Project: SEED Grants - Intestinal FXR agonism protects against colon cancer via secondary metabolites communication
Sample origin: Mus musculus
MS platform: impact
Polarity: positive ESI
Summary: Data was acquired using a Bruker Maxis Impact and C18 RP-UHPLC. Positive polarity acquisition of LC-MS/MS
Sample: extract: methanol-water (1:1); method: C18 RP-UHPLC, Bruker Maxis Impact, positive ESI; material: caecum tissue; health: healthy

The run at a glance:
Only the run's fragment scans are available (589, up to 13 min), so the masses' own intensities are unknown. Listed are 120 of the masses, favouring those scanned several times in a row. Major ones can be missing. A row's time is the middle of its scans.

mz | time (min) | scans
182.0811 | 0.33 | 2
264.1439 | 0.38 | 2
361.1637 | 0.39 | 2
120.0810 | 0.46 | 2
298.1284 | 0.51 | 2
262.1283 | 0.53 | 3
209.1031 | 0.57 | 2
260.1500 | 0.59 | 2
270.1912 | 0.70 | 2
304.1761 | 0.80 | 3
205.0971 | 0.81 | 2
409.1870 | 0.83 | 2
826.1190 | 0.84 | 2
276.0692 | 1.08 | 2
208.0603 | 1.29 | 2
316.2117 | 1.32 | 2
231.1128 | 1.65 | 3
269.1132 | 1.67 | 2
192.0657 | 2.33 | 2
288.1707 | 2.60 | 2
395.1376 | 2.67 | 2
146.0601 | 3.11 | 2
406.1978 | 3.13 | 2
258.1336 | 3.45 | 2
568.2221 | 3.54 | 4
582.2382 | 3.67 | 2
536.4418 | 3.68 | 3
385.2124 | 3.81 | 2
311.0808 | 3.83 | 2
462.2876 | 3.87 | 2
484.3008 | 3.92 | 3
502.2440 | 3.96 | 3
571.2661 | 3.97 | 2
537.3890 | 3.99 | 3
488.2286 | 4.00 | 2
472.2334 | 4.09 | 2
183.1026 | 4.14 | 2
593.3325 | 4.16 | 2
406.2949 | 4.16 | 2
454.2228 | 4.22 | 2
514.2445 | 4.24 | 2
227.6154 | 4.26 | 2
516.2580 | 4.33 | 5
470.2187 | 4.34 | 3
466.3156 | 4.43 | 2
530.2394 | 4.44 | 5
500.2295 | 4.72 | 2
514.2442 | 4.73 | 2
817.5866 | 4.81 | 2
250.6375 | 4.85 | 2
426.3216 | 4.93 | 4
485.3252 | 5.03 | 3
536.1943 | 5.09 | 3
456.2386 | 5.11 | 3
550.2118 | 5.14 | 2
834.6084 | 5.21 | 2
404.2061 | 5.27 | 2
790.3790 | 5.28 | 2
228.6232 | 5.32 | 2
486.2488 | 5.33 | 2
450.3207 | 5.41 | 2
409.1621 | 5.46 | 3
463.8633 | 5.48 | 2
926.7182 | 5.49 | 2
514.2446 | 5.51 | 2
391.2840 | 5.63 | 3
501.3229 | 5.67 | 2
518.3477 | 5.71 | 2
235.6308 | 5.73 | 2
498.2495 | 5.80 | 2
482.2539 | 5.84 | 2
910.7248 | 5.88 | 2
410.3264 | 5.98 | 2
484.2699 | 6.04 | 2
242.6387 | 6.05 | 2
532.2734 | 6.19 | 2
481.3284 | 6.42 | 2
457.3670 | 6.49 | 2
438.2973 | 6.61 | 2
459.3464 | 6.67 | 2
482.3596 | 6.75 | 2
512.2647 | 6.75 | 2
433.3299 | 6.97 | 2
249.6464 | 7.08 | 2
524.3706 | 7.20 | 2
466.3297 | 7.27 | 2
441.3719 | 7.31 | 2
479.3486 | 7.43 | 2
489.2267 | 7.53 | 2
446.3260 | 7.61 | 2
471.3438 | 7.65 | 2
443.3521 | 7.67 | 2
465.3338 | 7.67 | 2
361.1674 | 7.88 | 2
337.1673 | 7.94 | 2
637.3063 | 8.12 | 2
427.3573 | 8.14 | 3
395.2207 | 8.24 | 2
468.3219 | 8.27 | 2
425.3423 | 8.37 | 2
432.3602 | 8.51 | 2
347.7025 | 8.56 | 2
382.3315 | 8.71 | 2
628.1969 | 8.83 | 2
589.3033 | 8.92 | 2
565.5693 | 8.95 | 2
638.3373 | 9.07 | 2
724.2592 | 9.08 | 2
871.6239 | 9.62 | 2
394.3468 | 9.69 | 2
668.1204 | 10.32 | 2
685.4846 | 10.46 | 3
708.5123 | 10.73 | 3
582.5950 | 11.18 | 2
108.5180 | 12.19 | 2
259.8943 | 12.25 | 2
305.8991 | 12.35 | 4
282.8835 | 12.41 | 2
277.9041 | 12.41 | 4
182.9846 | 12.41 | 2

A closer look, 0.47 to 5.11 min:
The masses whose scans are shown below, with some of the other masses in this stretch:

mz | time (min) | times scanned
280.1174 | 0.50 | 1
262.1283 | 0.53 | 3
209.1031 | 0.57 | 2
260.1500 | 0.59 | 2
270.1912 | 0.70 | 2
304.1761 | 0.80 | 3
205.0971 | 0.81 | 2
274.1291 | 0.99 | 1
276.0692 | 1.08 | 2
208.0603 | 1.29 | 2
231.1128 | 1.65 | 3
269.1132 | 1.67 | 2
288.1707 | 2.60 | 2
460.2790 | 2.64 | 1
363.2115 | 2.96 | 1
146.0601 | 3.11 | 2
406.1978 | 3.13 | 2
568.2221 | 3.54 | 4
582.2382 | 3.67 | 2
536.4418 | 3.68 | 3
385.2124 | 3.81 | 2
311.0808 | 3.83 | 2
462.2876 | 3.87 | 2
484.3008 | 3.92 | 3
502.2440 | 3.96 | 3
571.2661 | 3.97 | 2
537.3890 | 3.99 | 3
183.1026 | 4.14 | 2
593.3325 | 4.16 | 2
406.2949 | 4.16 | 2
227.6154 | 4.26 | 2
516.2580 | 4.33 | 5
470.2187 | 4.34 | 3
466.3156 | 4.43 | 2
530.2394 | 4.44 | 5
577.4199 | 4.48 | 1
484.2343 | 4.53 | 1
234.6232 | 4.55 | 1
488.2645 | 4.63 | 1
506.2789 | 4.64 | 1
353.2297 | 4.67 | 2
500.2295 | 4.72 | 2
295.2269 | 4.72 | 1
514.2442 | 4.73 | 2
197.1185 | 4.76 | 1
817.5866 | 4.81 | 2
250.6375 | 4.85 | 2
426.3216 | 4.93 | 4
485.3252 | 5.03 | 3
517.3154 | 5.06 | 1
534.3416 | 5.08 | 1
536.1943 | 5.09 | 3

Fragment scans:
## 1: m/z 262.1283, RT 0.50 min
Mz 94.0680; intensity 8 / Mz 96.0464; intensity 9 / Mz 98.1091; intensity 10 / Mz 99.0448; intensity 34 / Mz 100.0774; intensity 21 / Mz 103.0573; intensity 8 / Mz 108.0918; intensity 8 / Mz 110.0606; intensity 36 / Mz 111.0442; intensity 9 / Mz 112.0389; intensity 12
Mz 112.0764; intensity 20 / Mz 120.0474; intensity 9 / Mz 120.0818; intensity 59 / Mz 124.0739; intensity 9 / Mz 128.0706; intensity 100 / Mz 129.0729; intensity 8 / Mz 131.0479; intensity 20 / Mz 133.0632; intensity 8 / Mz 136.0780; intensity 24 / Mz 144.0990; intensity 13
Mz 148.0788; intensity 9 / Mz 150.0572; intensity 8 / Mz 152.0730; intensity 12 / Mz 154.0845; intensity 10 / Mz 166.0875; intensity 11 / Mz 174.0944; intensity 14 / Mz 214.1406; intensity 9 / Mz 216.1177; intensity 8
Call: Composition C11H20NO6+; not identified further. Estimated probability 0.94.
Peak formulas, by exact mass: 99.0448 C5H7O2+ (loss of C6H13NO4) | 110.0606 C6H8NO+ (loss of C5H12O5) | 111.0442 C6H7O2+ (loss of C5H13NO4) | 112.0389 C5H6NO2+ (loss of C6H14O4) | 112.0764 C6H10NO+ (loss of C5H10O5) | 120.0818 C8H10N+ | 128.0706 C6H10NO2+ (loss of C5H10O4)
Ranked candidates for C11H19NO6 [M+H]+: COC1OC(C)C(O)C(NC(C)=O)C1OC(C)=O (8%) | COC1OC(C)C(OC(C)=O)C(NC(C)=O)C1O (8%) | COC1C(C)OC(O)C(OC(C)=O)C1NC(C)=O (5%) | something else (79%)

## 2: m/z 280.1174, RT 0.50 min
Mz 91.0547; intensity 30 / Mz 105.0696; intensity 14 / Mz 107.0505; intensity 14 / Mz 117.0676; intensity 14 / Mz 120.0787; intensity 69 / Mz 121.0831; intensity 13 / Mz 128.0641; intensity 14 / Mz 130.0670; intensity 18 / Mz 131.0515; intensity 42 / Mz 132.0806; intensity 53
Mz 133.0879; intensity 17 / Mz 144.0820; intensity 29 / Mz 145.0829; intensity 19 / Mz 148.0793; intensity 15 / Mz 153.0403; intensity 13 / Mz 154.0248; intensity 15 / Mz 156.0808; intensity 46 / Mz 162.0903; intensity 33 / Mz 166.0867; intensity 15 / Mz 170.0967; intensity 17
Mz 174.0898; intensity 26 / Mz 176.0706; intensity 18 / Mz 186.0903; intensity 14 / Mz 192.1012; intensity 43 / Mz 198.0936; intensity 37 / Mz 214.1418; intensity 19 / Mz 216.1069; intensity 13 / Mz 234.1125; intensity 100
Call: Ion C14H18NO5+, likely [M+H]+ of C14H17NO5; structure open. This scan alone may not settle the call. Estimated probability 0.73.
Peak formulas, by exact mass: 91.0547 C7H7+ (loss of C7H11NO5) | 105.0696 C8H9+ (loss of C6H9NO5) | 132.0806 C9H10N+ (loss of C5H8O5) | 133.0879 C9H11N+• | 144.0820 C10H10N+ (loss of C4H8O5) | 156.0808 C11H10N+ (loss of C3H8O5) | 166.0867 C9H12NO2+ (loss of C5H6O3) | 170.0967 C12H12N+ (loss of C2H6O5) | 176.0706 C10H10NO2+ (loss of C4H8O3) | 234.1125 C13H16NO3+ (loss of CH2O2)

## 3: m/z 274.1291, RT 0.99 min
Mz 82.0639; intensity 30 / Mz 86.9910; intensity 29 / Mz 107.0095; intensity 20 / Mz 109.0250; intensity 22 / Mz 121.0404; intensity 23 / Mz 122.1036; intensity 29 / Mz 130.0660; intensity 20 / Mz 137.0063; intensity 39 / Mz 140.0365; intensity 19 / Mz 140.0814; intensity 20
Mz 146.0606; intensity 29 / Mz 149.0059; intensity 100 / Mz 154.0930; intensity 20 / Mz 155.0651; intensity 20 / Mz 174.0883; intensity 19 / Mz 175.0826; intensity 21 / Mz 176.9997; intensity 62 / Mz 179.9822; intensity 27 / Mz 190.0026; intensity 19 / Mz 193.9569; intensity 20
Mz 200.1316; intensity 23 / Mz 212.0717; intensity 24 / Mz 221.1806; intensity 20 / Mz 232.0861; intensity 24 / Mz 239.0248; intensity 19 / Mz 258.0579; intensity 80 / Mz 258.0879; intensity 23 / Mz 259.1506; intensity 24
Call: Tentative composition C12H20NO6+. This scan alone may not settle the call. Some main peaks are unassigned, so the spectrum may be mixed.

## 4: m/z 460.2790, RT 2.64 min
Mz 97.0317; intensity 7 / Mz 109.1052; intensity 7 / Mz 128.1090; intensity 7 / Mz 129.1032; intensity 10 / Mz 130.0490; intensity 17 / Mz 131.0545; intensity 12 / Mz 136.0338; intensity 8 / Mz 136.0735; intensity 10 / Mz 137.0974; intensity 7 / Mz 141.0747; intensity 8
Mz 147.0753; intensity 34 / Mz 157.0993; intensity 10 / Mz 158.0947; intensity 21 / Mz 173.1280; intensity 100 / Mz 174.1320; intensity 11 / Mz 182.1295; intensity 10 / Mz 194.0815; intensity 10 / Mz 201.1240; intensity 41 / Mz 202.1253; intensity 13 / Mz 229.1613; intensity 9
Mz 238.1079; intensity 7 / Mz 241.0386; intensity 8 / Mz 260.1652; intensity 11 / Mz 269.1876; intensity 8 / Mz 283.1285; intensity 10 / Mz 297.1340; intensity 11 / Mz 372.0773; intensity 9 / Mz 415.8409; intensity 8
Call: Tentative composition C21H44NNaO6P+. The call may need more than this one scan. Some main peaks are unassigned, so the spectrum may be mixed.

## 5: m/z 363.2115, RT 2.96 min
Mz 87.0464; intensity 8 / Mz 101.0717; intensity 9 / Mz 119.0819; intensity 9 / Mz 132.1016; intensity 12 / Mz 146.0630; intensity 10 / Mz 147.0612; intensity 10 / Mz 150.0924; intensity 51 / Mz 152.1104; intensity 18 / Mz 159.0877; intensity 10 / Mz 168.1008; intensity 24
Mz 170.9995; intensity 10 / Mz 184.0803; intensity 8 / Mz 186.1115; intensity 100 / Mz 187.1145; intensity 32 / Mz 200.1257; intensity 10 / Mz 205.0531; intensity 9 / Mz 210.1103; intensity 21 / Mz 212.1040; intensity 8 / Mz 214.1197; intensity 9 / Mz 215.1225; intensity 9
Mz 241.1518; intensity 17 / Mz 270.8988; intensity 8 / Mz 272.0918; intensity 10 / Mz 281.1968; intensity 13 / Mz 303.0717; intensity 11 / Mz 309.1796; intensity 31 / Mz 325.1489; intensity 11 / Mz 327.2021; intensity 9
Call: Tentative composition C16H31N2O7+. This scan alone may not settle the call.

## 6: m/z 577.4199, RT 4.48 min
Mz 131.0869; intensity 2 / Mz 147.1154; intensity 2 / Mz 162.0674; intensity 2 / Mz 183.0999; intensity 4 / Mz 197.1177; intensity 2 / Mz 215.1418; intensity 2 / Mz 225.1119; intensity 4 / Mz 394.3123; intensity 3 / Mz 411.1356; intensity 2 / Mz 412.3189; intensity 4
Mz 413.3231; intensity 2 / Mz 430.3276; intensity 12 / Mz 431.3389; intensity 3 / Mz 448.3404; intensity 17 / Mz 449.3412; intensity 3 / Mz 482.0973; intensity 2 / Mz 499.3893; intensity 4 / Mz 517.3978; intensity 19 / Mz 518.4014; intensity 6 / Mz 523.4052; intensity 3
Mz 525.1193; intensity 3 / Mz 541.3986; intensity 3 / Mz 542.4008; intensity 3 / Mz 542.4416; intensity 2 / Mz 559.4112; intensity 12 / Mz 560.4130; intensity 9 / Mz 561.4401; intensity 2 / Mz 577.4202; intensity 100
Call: Precursor loses H2O to 559.4112, 2 H2O to 541.3986.

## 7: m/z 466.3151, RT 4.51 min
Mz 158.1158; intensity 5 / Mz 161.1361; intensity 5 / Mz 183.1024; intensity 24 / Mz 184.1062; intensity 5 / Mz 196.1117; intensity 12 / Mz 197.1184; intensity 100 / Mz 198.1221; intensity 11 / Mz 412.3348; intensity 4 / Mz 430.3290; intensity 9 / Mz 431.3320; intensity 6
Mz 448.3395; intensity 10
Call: [M+H]+ of C26H43NO6; probably glycocholic acid, CC(CCC(=O)NCC(=O)O)C1CCC2C3C(O)CC4CC(O)CCC4(C)C3CC(O)C12C or a near isomer. This scan alone may not settle the call. Estimated probability 0.85.
Peak formulas, by exact mass: 183.1024 C10H15O3+ | 196.1117 C14H14N+ | 197.1184 C11H17O3+
Ranked candidates for C26H43NO6 [M+H]+: glycocholic acid, CC(CCC(=O)NCC(=O)O)C1CCC2C3C(O)CC4CC(O)CCC4(C)C3CC(O)C12C (17%) | glycohyocholic acid, CC(CCC(=O)NCC(=O)O)C1CCC2C3C(O)C(O)C4CC(O)CCC4(C)C3CCC12C (7%) | CC(CCC(=O)NCC(=O)O)C1CCC2C3CC(O)C4CC(O)CCC4(C)C3CC(O)C12C (4%) | something else (72%)

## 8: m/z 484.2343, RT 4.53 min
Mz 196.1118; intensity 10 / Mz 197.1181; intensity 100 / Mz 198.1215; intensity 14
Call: Tentative composition C24H38NO7S+. This scan alone may not settle the call. Estimated probability 0.60.
Peak formulas, by exact mass: 196.1118 C14H14N+ | 197.1181 C11H17O3+

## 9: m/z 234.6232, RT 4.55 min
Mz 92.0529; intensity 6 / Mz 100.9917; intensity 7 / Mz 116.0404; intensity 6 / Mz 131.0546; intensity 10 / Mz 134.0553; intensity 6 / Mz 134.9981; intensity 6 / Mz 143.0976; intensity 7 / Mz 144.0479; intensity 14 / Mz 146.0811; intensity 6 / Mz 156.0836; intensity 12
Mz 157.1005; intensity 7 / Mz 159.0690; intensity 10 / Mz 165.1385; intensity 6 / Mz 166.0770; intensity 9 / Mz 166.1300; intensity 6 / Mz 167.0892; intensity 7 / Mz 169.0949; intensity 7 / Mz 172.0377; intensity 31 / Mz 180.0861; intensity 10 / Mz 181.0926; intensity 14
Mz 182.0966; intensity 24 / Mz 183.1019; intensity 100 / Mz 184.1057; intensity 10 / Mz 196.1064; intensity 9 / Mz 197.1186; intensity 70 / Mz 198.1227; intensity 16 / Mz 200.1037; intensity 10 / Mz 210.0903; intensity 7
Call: Unknown.

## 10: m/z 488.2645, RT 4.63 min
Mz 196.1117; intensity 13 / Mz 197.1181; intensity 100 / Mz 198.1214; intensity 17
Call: Tentative composition C27H38NO7+. This scan alone may not settle the call. Estimated probability 0.78.
Peak formulas, by exact mass: 196.1117 C14H14N+ | 197.1181 C11H17O3+

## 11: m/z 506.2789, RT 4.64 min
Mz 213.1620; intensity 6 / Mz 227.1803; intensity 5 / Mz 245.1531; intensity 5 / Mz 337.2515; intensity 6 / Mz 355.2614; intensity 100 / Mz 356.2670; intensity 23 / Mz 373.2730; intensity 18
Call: Composition C24H44NO8S+; not identified further. This scan alone may not settle the call.

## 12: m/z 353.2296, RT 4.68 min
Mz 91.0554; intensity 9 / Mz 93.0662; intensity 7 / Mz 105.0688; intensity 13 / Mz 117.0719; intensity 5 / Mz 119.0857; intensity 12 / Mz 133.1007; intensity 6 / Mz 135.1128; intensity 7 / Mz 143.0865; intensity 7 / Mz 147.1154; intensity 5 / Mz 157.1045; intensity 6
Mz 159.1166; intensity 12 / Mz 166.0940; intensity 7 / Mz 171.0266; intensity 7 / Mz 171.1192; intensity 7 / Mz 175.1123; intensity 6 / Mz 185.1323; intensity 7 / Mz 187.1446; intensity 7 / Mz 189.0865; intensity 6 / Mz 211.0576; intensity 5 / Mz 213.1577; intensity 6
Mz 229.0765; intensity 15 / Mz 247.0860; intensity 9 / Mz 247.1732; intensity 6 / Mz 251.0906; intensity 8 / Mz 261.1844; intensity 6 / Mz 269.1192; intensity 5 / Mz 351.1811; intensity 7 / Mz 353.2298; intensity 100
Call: Tentative composition C18H34NaO5+. This scan alone may not settle the call.

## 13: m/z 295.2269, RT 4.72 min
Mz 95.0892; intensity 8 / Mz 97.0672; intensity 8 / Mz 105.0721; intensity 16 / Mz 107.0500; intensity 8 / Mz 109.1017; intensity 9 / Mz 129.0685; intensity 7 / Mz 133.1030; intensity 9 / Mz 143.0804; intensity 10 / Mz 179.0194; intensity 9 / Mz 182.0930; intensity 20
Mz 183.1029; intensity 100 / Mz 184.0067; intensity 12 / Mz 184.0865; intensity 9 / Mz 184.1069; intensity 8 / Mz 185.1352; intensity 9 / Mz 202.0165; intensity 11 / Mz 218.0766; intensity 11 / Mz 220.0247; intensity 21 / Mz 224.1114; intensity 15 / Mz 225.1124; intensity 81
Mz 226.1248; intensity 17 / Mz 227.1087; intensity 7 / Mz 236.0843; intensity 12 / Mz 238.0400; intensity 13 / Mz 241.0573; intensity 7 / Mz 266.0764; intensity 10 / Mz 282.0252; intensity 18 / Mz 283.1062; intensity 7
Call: Composition C18H31O3+; not identified further. This scan alone may not settle the call. Some main peaks are unassigned, so the spectrum may be mixed.

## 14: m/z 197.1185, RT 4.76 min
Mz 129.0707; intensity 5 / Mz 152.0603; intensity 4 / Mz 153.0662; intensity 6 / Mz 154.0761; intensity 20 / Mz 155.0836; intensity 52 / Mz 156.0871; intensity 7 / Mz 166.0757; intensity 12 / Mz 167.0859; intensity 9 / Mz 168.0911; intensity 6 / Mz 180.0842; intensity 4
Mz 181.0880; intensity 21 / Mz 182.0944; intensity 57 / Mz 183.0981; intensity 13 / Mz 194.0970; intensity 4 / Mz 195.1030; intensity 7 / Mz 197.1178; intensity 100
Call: Precursor loses CH5N to 166.0757.

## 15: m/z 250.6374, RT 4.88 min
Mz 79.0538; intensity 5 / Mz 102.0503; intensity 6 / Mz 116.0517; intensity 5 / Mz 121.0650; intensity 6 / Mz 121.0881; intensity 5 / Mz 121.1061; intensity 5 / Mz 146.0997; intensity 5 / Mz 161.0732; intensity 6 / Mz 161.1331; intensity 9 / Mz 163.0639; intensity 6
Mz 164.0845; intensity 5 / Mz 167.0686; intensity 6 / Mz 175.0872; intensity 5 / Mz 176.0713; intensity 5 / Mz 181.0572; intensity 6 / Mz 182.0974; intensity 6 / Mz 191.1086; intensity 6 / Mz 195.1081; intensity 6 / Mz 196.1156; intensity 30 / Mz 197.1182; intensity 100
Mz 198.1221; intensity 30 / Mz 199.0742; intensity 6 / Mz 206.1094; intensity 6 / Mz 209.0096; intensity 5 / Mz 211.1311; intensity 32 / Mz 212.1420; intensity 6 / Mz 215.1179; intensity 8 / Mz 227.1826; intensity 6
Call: No annotation.

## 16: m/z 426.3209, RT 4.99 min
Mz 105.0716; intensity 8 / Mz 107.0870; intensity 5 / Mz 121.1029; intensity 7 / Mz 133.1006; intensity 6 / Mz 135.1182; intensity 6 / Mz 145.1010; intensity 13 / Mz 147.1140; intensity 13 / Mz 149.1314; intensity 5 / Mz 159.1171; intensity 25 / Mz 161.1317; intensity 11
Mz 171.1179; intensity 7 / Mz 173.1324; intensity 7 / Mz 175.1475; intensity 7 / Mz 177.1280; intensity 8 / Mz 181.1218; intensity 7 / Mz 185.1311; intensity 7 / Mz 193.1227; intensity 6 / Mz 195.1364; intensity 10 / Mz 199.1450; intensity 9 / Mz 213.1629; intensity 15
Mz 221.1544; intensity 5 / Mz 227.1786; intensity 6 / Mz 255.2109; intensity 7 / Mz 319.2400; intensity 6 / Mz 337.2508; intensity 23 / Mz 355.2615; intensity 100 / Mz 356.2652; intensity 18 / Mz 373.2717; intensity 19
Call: Composition C24H44NO5+; not identified further. This scan alone may not settle the call.

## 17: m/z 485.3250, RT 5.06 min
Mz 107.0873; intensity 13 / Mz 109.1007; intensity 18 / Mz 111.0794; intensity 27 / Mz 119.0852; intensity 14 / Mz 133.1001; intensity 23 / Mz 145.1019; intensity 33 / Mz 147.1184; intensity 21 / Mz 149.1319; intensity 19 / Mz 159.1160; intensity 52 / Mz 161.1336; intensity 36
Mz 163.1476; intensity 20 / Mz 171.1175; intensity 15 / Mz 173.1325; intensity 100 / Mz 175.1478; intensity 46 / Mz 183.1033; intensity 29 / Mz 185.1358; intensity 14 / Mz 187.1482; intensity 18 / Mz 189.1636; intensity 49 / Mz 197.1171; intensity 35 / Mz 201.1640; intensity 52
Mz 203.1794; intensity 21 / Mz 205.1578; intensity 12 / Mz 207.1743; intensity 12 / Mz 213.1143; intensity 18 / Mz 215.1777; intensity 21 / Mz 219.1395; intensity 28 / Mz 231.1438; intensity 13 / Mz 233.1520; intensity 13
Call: Ion C30H45O5+, likely [M+H]+ of C30H44O5; structure open. Estimated probability 0.78.
Peak formulas, by exact mass: 109.1007 C8H13+ | 119.0852 C9H11+ | 145.1019 C11H13+ | 149.1319 C11H17+ | 161.1336 C12H17+ | 163.1476 C12H19+ | 171.1175 C13H15+ | 173.1325 C13H17+ | 175.1478 C13H19+ | 187.1482 C14H19+ | 189.1636 C14H21+ | 197.1171 C11H17O3+ | 201.1640 C15H21+ | 203.1794 C15H23+ | 207.1743 C14H23O+

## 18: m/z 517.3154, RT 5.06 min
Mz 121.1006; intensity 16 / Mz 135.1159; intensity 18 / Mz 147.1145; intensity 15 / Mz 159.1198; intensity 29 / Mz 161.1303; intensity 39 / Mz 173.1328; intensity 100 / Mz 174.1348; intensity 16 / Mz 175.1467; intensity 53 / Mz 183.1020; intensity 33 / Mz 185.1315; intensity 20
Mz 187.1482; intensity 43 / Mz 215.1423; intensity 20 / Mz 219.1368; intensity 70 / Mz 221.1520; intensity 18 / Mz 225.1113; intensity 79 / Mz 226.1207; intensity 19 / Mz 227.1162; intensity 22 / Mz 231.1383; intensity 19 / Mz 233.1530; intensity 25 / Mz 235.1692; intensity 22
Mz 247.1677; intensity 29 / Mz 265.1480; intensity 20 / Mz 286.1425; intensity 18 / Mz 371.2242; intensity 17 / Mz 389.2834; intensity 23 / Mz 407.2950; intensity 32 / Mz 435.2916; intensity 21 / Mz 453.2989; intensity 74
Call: Tentative composition C30H45O7+.

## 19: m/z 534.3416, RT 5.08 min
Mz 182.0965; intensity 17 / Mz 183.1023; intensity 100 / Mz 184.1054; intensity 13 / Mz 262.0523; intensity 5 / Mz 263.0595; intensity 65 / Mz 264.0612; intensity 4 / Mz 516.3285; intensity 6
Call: Tentative composition C30H48NO7+. This scan alone may not settle the call. Estimated probability 0.78.
Peak formulas, by exact mass: 182.0965 C13H12N+ | 183.1023 C10H15O3+

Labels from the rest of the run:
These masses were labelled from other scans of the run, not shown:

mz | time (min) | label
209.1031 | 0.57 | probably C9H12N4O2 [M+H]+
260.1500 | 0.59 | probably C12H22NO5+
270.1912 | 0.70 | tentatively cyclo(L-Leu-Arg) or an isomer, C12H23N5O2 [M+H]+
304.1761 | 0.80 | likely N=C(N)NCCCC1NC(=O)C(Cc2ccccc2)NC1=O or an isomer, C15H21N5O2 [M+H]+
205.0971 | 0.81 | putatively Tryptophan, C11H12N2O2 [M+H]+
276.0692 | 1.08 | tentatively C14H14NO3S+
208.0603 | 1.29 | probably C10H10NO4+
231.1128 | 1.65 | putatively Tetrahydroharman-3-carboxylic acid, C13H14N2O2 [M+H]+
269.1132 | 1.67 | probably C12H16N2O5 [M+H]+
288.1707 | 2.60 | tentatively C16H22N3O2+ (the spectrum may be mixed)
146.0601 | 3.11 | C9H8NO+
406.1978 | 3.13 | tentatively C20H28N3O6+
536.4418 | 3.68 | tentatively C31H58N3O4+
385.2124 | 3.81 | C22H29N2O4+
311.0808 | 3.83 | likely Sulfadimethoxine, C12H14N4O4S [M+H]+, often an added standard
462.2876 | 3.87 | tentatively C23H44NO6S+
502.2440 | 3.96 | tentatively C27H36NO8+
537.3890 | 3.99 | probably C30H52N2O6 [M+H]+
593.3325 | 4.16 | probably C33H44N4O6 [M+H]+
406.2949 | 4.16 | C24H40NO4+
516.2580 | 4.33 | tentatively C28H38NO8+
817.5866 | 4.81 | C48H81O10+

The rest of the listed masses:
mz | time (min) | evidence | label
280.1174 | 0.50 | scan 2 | probably C14H17NO5 [M+H]+
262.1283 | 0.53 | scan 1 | C11H20NO6+
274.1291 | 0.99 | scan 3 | tentatively C12H20NO6+ (the spectrum may be mixed)
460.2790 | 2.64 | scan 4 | tentatively C21H44NNaO6P+ (the spectrum may be mixed)
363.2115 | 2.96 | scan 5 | tentatively C16H31N2O7+
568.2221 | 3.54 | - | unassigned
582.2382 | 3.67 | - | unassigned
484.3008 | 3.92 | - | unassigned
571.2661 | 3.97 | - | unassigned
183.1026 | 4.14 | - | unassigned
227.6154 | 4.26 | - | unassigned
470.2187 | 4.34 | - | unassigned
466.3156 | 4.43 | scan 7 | likely glycocholic acid or an isomer, C26H43NO6 [M+H]+
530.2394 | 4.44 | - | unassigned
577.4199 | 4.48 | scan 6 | unassigned
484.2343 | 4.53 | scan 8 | tentatively C24H38NO7S+
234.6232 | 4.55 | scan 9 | unassigned
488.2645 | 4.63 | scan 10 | tentatively C27H38NO7+
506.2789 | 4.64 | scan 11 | probably C24H44NO8S+
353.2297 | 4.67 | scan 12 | tentatively C18H34NaO5+
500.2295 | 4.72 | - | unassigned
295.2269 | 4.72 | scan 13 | probably C18H31O3+ (the spectrum may be mixed)
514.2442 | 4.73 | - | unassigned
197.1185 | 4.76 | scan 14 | unassigned
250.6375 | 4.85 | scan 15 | unassigned
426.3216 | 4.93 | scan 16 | probably C24H44NO5+
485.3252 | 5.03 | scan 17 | probably C30H44O5 [M+H]+
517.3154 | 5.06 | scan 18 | tentatively C30H45O7+
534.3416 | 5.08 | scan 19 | tentatively C30H48NO7+
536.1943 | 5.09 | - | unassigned